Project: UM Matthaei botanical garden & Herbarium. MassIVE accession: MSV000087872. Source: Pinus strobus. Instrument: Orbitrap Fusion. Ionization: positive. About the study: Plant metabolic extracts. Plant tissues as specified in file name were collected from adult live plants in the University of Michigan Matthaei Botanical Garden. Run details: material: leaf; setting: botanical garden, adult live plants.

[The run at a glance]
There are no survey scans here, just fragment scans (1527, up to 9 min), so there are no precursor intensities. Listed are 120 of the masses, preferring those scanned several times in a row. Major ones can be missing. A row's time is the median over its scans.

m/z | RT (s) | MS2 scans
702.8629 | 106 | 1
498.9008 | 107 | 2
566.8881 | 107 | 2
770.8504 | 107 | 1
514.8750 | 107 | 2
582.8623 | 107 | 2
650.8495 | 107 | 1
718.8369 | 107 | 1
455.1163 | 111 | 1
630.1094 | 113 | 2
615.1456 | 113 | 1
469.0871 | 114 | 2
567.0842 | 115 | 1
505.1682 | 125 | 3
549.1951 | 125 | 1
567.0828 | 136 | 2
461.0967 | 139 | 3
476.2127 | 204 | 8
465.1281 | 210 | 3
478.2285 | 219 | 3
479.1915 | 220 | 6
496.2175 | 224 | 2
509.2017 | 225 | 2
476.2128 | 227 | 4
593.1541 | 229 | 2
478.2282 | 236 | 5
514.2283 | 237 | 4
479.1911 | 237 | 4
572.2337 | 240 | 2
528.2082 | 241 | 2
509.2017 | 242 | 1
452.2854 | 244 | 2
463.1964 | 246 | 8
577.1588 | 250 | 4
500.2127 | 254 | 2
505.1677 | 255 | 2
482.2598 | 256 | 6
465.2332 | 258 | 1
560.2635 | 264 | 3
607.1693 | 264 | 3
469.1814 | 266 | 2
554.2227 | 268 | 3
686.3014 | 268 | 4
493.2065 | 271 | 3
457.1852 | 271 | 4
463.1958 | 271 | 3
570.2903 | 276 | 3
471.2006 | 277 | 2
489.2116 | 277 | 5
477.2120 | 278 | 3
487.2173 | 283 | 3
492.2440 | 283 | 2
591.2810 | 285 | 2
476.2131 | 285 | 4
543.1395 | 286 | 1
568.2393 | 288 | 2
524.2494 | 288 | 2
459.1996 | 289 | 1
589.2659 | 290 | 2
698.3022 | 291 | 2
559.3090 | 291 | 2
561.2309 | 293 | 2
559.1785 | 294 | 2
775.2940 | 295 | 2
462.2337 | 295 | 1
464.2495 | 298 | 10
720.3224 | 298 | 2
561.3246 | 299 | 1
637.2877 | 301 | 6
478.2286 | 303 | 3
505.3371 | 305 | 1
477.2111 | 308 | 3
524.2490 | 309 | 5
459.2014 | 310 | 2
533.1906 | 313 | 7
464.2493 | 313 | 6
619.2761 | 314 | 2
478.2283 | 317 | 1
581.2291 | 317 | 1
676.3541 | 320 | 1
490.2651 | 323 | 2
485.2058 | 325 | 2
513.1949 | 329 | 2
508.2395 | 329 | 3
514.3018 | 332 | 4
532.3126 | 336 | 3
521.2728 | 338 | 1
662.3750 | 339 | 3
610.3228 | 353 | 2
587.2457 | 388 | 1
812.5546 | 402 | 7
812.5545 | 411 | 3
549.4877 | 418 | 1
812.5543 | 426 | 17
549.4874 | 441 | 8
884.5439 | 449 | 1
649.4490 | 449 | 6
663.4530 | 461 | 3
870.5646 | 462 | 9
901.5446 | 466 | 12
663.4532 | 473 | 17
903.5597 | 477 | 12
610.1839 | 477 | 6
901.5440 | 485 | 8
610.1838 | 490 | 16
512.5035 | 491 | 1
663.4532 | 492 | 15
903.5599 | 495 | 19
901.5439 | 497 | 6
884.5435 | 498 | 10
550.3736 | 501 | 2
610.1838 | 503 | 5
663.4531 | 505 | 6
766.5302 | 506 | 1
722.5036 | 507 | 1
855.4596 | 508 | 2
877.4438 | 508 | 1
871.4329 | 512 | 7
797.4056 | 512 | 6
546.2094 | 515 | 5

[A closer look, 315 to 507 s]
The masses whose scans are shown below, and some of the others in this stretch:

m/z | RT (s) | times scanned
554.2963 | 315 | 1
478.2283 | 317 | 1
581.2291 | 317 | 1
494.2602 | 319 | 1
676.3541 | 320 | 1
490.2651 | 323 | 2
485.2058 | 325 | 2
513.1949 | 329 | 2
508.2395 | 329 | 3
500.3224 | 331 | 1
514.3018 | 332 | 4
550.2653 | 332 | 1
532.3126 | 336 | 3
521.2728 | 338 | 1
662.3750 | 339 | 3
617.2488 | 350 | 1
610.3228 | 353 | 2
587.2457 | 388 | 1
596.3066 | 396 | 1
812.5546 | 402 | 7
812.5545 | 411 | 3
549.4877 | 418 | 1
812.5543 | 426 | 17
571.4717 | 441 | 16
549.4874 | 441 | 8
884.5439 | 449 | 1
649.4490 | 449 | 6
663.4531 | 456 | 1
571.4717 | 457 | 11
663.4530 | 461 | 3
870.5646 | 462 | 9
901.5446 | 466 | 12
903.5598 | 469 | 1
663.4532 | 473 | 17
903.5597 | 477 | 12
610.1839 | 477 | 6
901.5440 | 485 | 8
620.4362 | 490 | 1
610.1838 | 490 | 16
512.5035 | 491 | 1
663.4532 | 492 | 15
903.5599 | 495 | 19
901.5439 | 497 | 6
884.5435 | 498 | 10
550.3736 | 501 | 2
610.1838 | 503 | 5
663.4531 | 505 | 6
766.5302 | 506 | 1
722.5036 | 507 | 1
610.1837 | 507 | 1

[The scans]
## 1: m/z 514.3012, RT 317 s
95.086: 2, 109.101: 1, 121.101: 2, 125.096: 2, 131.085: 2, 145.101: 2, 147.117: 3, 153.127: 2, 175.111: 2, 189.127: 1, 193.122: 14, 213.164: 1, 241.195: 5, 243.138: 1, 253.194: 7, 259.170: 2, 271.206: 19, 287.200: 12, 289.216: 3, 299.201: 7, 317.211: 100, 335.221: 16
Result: C26H44NO9+; most likely C26H40O9 as [M+NH4]+. No structure assigned. Class: Prenol lipids.
Peak assignments:
193.122 C12H17O2+
241.195 C18H25+
253.194 C19H25+
271.206 C19H27O+
287.200 C19H27O2+
317.211 C20H29O3+
335.221 C20H31O4+

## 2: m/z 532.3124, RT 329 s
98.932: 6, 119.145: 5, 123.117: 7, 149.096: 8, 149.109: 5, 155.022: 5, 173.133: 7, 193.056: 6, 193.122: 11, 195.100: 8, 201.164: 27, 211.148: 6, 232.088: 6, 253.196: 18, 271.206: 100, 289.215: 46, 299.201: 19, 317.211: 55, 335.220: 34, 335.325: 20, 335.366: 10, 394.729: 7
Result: Best ion formula, uncertain: C26H46NO10+. This ion alone may not settle the call.

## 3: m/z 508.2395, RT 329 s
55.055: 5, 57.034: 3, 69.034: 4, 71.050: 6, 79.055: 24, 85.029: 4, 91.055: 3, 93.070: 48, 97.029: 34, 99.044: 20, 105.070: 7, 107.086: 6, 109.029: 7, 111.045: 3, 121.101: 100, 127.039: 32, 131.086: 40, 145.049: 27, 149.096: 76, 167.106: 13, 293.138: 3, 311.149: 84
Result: C22H38NO12+; most likely C22H34O12 as [M+NH4]+. No structure assigned.
Peak assignments:
55.055 C4H7+
69.034 C4H5O+
71.050 C4H7O+
79.055 C6H7+
93.070 C7H9+
97.029 C5H5O2+
99.044 C5H7O2+
105.070 C8H9+
107.086 C8H11+
109.029 C6H5O2+
121.101 C9H13+
127.039 C6H7O3+
131.086 C10H11+
145.049 C6H9O4+
149.096 C10H13O+
167.106 C10H15O2+
311.149 C16H23O6+

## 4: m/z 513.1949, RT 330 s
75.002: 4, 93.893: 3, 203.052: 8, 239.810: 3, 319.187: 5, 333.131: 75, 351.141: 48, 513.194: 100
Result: Appears at about the same time as scan 3, and the two masses fit one molecule, C22H34O12, as [M+NH4]+ there and [M+Na]+ here. The ion is then C22H34NaO12+.
Ranked candidates for C22H34O12 [M+Na]+:
C=C(C)C1CC=C(C(=O)OCC2OC(OC3(CO)OC(CO)C(O)C3O)C(O)C(O)C2O)CC1 (in silico): 0.13
CC(C)(OC1OC(CO)C(O)C(O)C1O)c1ccc(COC2OC(CO)C(O)C(O)C2O)cc1 (in silico): 0.03
something else: 0.84
Peak assignments:
203.052 C6H12NaO6+
319.187 C17H28NaO4+
333.131 C16H22NaO6+
351.141 C16H24NaO7+
513.194 C22H34NaO12+ precursor

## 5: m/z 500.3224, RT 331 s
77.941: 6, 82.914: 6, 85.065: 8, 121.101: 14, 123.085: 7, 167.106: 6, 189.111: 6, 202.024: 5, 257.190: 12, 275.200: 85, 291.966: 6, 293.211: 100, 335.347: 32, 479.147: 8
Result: Best ion formula, uncertain: C26H46NO8+. This ion alone may not settle the call.
Peak assignments:
85.065 C5H9O+
121.101 C9H13+
257.190 C18H25O+
275.200 C18H27O2+
293.211 C18H29O3+

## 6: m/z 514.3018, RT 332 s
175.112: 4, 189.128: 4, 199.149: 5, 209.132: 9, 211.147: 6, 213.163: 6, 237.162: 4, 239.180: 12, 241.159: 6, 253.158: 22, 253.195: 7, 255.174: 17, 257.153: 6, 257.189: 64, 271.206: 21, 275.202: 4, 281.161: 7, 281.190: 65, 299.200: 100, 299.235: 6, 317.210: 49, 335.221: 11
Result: C26H44NO9+; most likely C26H40O9 as [M+NH4]+. No structure assigned.
Peak assignments:
175.112 C12H15O+
189.128 C13H17O+
199.149 C15H19+
209.132 C16H17+
239.180 C18H23+
241.159 C17H21O+
253.158 C18H21O+
253.195 C19H25+
255.174 C18H23O+
257.153 C17H21O2+
257.189 C18H25O+
271.206 C19H27O+
275.202 C18H27O2+
281.161 C12H25O7+
281.190 C20H25O+
317.210 C20H29O3+
335.221 C20H31O4+

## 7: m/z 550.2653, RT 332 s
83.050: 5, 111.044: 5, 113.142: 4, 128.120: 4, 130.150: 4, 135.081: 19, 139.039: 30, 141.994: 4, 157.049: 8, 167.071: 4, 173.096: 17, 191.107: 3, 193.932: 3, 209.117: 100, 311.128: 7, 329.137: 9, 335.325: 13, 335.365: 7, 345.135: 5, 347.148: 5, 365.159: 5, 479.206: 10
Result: Best ion formula, uncertain: C28H40NO10+.
Peak assignments:
83.050 C5H7O+
111.044 C6H7O2+
135.081 C9H11O+
139.039 C7H7O3+
157.049 C7H9O4+
167.071 C9H11O3+
173.096 C12H13O+
209.117 C12H17O3+
311.128 C19H19O4+
329.137 C19H21O5+
345.135 C19H21O6+
347.148 C19H23O6+
365.159 C19H25O7+
479.206 C28H31O7+

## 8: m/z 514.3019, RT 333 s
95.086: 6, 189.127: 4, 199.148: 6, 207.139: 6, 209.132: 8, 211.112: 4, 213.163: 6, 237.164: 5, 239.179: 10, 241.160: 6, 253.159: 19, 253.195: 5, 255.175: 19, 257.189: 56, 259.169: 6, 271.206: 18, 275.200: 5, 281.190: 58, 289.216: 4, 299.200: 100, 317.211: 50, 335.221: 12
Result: C26H44NO9+; most likely C26H40O9 as [M+NH4]+. No structure assigned.
Peak assignments:
95.086 C7H11+
199.148 C15H19+
209.132 C16H17+
211.112 C15H15O+
213.163 C16H21+
237.164 C18H21+
239.179 C18H23+
241.160 C17H21O+
253.159 C18H21O+
253.195 C19H25+
255.175 C18H23O+
257.189 C18H25O+
259.169 C17H23O2+
271.206 C19H27O+
275.200 C18H27O2+
281.190 C20H25O+
317.211 C20H29O3+
335.221 C20H31O4+

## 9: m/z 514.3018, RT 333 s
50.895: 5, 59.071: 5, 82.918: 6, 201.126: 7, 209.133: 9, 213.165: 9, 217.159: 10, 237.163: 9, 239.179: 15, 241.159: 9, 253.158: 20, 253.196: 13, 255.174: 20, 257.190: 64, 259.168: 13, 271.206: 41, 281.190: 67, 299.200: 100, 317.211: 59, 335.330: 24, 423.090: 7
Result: C26H44NO9+; most likely C26H40O9 as [M+NH4]+. No structure assigned.
Peak assignments:
209.133 C16H17+
213.165 C16H21+
217.159 C15H21O+
237.163 C18H21+
239.179 C18H23+
241.159 C17H21O+
253.158 C18H21O+
253.196 C19H25+
255.174 C18H23O+
257.190 C18H25O+
259.168 C17H23O2+
271.206 C19H27O+
281.190 C20H25O+
317.211 C20H29O3+
335.330 C23H43O+

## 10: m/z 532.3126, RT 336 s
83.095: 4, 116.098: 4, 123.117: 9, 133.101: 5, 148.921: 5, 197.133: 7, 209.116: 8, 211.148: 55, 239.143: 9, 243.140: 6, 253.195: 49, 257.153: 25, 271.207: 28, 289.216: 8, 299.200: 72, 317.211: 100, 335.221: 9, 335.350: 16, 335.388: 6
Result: C26H46NO10+; most likely C26H42O10 as [M+NH4]+. No structure assigned. Much of the strong signal is not assigned to this ion.

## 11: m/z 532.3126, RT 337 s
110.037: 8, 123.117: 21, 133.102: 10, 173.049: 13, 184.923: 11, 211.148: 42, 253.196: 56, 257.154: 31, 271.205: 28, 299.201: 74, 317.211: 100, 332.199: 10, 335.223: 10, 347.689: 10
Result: C26H46NO10+; most likely C26H42O10 as [M+NH4]+. No structure assigned.

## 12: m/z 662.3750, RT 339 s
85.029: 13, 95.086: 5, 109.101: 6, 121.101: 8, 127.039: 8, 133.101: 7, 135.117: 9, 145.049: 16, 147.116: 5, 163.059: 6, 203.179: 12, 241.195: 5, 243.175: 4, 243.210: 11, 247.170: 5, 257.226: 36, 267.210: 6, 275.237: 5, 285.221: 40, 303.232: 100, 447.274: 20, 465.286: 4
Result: C32H56NO13+; most likely C32H52O13 as [M+NH4]+. No structure assigned.
Peak assignments:
85.029 C4H5O2+
95.086 C7H11+
109.101 C8H13+
121.101 C9H13+
127.039 C6H7O3+
133.101 C10H13+
135.117 C10H15+
145.049 C6H9O4+
147.116 C11H15+
163.059 C6H11O5+
203.179 C15H23+
241.195 C18H25+
243.210 C18H27+
247.170 C16H23O2+
257.226 C19H29+
267.210 C20H27+
275.237 C19H31O+
285.221 C20H29O+
303.232 C20H31O2+

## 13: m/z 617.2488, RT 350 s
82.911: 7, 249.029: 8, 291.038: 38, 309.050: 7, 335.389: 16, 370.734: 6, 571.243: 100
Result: Neutral losses: CH2O2 to 571.243. Formula candidates: C34H37N2O9+ 0.48.

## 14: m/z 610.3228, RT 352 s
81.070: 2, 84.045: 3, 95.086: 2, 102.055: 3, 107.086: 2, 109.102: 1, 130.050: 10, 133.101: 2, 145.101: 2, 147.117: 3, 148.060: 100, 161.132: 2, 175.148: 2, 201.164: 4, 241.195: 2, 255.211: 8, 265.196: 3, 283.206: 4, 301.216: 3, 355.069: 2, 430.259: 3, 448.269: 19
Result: The ion is C31H48NO11+.
Peak assignments:
130.050 C5H8NO3+
148.060 C5H10NO4+
201.164 C15H21+
255.211 C19H27+
283.206 C20H27O+
448.269 C25H38NO6+

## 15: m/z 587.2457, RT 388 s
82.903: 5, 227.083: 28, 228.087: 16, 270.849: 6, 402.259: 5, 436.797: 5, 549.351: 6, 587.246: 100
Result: The ion is C29H40NaO11+. This ion alone may not settle the call.

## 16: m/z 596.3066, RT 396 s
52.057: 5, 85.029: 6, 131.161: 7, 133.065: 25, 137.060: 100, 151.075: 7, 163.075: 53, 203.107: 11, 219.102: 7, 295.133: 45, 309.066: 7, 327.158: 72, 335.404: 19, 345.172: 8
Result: C30H46NO11+; most likely C30H42O11 as [M+NH4]+. No structure assigned.
Peak assignments:
85.029 C4H5O2+
133.065 C9H9O+
137.060 C8H9O2+
151.075 C9H11O2+
163.075 C10H11O2+
203.107 C13H15O2+
219.102 C13H15O3+
295.133 C19H19O3+
327.158 C20H23O4+
345.172 C20H25O5+

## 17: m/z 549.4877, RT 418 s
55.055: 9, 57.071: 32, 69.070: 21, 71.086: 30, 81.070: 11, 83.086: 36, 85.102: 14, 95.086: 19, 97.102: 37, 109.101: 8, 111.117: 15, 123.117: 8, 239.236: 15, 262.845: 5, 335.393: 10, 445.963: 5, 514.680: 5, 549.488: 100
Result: The ion is C35H65O4+.
Peak assignments:
55.055 C4H7+
57.071 C4H9+
69.070 C5H9+
71.086 C5H11+
81.070 C6H9+
83.086 C6H11+
85.102 C6H13+
95.086 C7H11+
97.102 C7H13+
109.101 C8H13+
111.117 C8H15+
123.117 C9H15+
239.236 C16H31O+
549.488 C35H65O4+ precursor

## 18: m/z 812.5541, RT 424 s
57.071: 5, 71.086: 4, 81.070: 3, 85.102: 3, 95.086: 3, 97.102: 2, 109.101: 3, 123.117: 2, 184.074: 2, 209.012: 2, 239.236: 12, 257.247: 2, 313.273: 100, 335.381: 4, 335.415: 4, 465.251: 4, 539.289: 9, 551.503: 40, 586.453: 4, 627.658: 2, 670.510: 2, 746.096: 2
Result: sulfoquinovosyldiacylglycerol; SQDG 16:0_16:0; C41H78O12S; [M+NH4]+. Branching and the place of the chain on the backbone are not determined.
Peak assignments:
57.071 C4H9+
239.236 C16H31O+
313.273 C19H37O3+
465.251 C22H41O8S+
539.289 C25H47O10S+
551.503 C35H67O4+

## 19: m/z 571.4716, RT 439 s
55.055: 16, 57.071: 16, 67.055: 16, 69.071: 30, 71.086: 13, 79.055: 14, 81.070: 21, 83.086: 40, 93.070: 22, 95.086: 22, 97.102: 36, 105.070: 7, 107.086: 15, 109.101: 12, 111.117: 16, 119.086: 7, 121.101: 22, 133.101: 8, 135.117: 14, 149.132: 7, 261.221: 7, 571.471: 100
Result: The ion is C35H64NaO4+. This ion alone may not settle the call.
Peak assignments:
55.055 C4H7+
57.071 C4H9+
67.055 C5H7+
69.071 C5H9+
71.086 C5H11+
79.055 C6H7+
81.070 C6H9+
83.086 C6H11+
93.070 C7H9+
95.086 C7H11+
97.102 C7H13+
105.070 C8H9+
107.086 C8H11+
109.101 C8H13+
111.117 C8H15+
119.086 C9H11+
121.101 C9H13+
133.101 C10H13+
135.117 C10H15+
149.132 C11H17+
261.221 C18H29O+
571.471 C35H64NaO4+ precursor

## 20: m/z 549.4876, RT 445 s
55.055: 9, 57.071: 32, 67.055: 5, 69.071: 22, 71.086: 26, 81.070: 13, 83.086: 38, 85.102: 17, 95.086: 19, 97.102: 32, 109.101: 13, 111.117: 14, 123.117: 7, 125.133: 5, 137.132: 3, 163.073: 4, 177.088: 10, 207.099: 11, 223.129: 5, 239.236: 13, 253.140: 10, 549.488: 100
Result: The ion is C35H65O4+.
Peak assignments:
55.055 C4H7+
57.071 C4H9+
67.055 C5H7+
69.071 C5H9+
71.086 C5H11+
81.070 C6H9+
83.086 C6H11+
85.102 C6H13+
95.086 C7H11+
97.102 C7H13+
109.101 C8H13+
111.117 C8H15+
123.117 C9H15+
125.133 C9H17+
137.132 C10H17+
239.236 C16H31O+
549.488 C35H65O4+ precursor

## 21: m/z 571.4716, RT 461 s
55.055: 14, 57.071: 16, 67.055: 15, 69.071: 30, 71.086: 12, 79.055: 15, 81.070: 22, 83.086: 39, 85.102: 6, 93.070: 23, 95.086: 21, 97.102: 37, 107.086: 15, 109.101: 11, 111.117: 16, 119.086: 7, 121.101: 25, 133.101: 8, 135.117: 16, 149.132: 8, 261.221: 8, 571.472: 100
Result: Best ion formula, uncertain: C37H63O4+.
Peak assignments:
55.055 C4H7+
57.071 C4H9+
67.055 C5H7+
69.071 C5H9+
71.086 C5H11+
79.055 C6H7+
81.070 C6H9+
83.086 C6H11+
85.102 C6H13+
93.070 C7H9+
95.086 C7H11+
97.102 C7H13+
107.086 C8H11+
109.101 C8H13+
111.117 C8H15+
119.086 C9H11+
121.101 C9H13+
133.101 C10H13+
135.117 C10H15+
149.132 C11H17+
261.221 C18H29O+
571.472 C37H63O4+ precursor

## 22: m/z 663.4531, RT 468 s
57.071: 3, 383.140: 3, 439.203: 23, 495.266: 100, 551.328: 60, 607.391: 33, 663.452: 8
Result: Neutral formula C42H63O4P ([M+H]+); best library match Tris(2,4-di-tert-butylphenyl)phosphate, SMILES CC(C)(C)c1ccc(OP(=O)(Oc2ccc(C(C)(C)C)cc2C(C)(C)C)Oc2ccc(C(C)(C)C)cc2C(C)(C)C)c(C(C)(C)C)c1. (Organic acids and derivatives / Organic phosphoric acids and derivatives).
Peak assignments:
383.140 C22H24O4P+
439.203 C26H32O4P+
495.266 C30H40O4P+
551.328 C34H48O4P+
607.391 C38H56O4P+
663.452 C42H64O4P+ precursor

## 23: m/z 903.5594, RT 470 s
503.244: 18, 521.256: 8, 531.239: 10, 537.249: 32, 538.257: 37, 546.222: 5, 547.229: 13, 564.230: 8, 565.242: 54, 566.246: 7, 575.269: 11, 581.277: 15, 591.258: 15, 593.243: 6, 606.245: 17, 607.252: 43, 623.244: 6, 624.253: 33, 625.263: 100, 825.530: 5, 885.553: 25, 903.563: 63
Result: [M+H]+ of C55H74N4O7; a weak lead is C=Cc1c(C)c2cc3nc(c4c5nc(cc6[nH]c(cc1[nH]2)c(C)c6CC)C(C)=C5C(=O)OC4(O)C(=O)OC)C(CCC(=O)OCC=C(C)CCCC(C)CCCC(C)CCCC(C)C)C3C or something close to it. Class: Tetrapyrroles and derivatives.
Peak assignments:
537.249 C32H33N4O4+
546.222 C30H32N3O7+
547.229 C30H33N3O7+•
565.242 C33H33N4O5+
575.269 C37H37NO5+•
581.277 C34H37N4O5+
591.258 C35H35N4O5+
625.263 C35H37N4O7+
885.553 C55H73N4O6+
903.563 C55H75N4O7+ precursor

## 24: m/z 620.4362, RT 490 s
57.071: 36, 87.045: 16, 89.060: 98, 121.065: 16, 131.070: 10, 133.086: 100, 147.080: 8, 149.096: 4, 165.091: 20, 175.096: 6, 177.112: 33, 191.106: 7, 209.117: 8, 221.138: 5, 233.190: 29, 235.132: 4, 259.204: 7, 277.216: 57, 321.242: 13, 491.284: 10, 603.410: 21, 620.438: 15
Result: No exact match. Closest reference: Nonoxynol-9, CCCCCCCCCc1ccc(OCCOCCOCCOCCOCCOCCOCCOCCOCCO)cc1 ([M+NH4]+ 634.4525), shifted by -14.0157 (-CH2). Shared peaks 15, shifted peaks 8. So [M+NH4]+ of C32H58O10. Probably one CH2 fewer (demethylated form or lower homolog); the site is not known. Treat the relationship as a lead only.
Peak assignments:
57.071 C4H9+
87.045 C4H7O2+
89.060 C4H9O2+
121.065 C8H9O+
131.070 C6H11O3+
133.086 C6H13O3+
147.080 C10H11O+
149.096 C10H13O+
165.091 C10H13O2+
175.096 C8H15O4+
177.112 C8H17O4+
191.106 C12H15O2+
209.117 C12H17O3+
221.138 C10H21O5+
233.190 C16H25O+
277.216 C18H29O2+
321.242 C20H33O3+
491.284 C24H43O10+
603.410 C32H59O10+
620.438 C32H62NO10+ precursor

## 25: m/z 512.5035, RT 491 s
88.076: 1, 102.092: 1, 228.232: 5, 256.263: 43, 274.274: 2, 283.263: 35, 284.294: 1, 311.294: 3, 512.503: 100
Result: The ion is C32H66NO3+.
Peak assignments:
228.232 C14H30NO+
256.263 C16H34NO+
274.274 C16H36NO2+
283.263 C18H35O2+
311.294 C20H39O2+
512.503 C32H66NO3+ precursor

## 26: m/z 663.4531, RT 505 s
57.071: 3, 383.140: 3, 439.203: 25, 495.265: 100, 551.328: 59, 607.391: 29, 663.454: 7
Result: Level 2: Tris(2,4-di-tert-butylphenyl)phosphate | C42H63O4P | [M+H]+ | CC(C)(C)c1ccc(OP(=O)(Oc2ccc(C(C)(C)C)cc2C(C)(C)C)Oc2ccc(C(C)(C)C)cc2C(C)(C)C)c(C(C)(C)C)c1.
Peak assignments:
383.140 C22H24O4P+
439.203 C26H32O4P+
495.265 C30H40O4P+
551.328 C34H48O4P+
607.391 C38H56O4P+
663.454 C42H64O4P+ precursor

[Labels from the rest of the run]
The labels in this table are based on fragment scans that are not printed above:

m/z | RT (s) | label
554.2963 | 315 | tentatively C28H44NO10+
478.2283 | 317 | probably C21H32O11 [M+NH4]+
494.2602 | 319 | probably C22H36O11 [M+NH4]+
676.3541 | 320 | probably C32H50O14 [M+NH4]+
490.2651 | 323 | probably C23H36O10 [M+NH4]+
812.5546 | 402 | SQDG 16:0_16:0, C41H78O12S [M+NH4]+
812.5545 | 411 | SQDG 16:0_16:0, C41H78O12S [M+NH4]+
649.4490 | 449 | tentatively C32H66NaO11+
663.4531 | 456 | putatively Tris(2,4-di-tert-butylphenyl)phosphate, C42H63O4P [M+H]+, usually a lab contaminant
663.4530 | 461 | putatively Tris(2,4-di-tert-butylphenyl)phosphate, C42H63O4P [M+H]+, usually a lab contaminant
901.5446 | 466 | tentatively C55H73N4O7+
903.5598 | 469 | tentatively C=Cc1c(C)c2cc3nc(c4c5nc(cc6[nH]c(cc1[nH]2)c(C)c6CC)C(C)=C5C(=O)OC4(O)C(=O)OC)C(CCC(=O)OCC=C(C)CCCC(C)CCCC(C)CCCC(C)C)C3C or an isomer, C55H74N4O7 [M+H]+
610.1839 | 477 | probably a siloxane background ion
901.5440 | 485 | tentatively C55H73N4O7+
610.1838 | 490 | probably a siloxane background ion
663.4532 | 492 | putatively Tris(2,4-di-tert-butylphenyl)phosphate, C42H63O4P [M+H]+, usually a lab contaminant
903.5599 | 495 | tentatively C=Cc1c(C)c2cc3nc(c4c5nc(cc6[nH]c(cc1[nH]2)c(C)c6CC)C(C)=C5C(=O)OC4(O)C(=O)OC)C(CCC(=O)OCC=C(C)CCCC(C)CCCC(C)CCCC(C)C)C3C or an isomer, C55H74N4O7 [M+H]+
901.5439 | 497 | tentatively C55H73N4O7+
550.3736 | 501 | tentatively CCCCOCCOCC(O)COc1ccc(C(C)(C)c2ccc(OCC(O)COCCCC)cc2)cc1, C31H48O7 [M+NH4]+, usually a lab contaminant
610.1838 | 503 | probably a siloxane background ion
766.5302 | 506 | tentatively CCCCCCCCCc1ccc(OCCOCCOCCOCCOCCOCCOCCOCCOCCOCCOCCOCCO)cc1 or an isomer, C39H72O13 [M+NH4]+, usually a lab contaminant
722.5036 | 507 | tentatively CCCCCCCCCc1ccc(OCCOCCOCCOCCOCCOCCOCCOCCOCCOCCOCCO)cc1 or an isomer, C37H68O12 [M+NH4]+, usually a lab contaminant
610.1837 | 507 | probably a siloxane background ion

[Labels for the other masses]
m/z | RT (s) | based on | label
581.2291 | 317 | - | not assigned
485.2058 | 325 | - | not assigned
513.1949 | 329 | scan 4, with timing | probably [M+Na]+ of the molecule that gives 508.2395 (C22H34O12)
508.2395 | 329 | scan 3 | probably C22H34O12 [M+NH4]+
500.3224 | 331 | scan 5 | tentatively C26H46NO8+
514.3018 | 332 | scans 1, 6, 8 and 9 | probably C26H40O9 [M+NH4]+
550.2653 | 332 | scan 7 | tentatively C28H40NO10+
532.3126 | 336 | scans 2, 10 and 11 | probably C26H42O10 [M+NH4]+ (the spectrum may be mixed)
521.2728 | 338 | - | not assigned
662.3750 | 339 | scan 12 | probably C32H52O13 [M+NH4]+
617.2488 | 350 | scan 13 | not assigned
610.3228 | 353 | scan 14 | C31H48NO11+
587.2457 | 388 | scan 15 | probably C29H40NaO11+
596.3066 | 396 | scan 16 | probably C30H42O11 [M+NH4]+
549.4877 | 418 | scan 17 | C35H65O4+
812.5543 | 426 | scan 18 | SQDG 16:0_16:0, C41H78O12S [M+NH4]+
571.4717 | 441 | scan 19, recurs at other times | probably C35H64NaO4+ (perhaps background, or a peak's tail)
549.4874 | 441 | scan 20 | C35H65O4+
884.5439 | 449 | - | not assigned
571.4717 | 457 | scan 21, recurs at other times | tentatively C37H63O4+ (perhaps background, or a peak's tail)
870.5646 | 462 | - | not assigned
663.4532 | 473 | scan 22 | putatively Tris(2,4-di-tert-butylphenyl)phosphate, C42H63O4P [M+H]+, usually a lab contaminant
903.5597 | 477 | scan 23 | tentatively C=Cc1c(C)c2cc3nc(c4c5nc(cc6[nH]c(cc1[nH]2)c(C)c6CC)C(C)=C5C(=O)OC4(O)C(=O)OC)C(CCC(=O)OCC=C(C)CCCC(C)CCCC(C)CCCC(C)C)C3C or an isomer, C55H74N4O7 [M+H]+
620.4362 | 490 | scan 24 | probably C32H58O10 [M+NH4]+
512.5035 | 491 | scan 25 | C32H66NO3+
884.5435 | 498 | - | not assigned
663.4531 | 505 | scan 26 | putatively Tris(2,4-di-tert-butylphenyl)phosphate, C42H63O4P [M+H]+, usually a lab contaminant

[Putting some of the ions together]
- At 329 s, 2 masses probably come from one molecule, C22H34O12: 508.2395 [M+NH4]+ and 513.1949 [M+Na]+.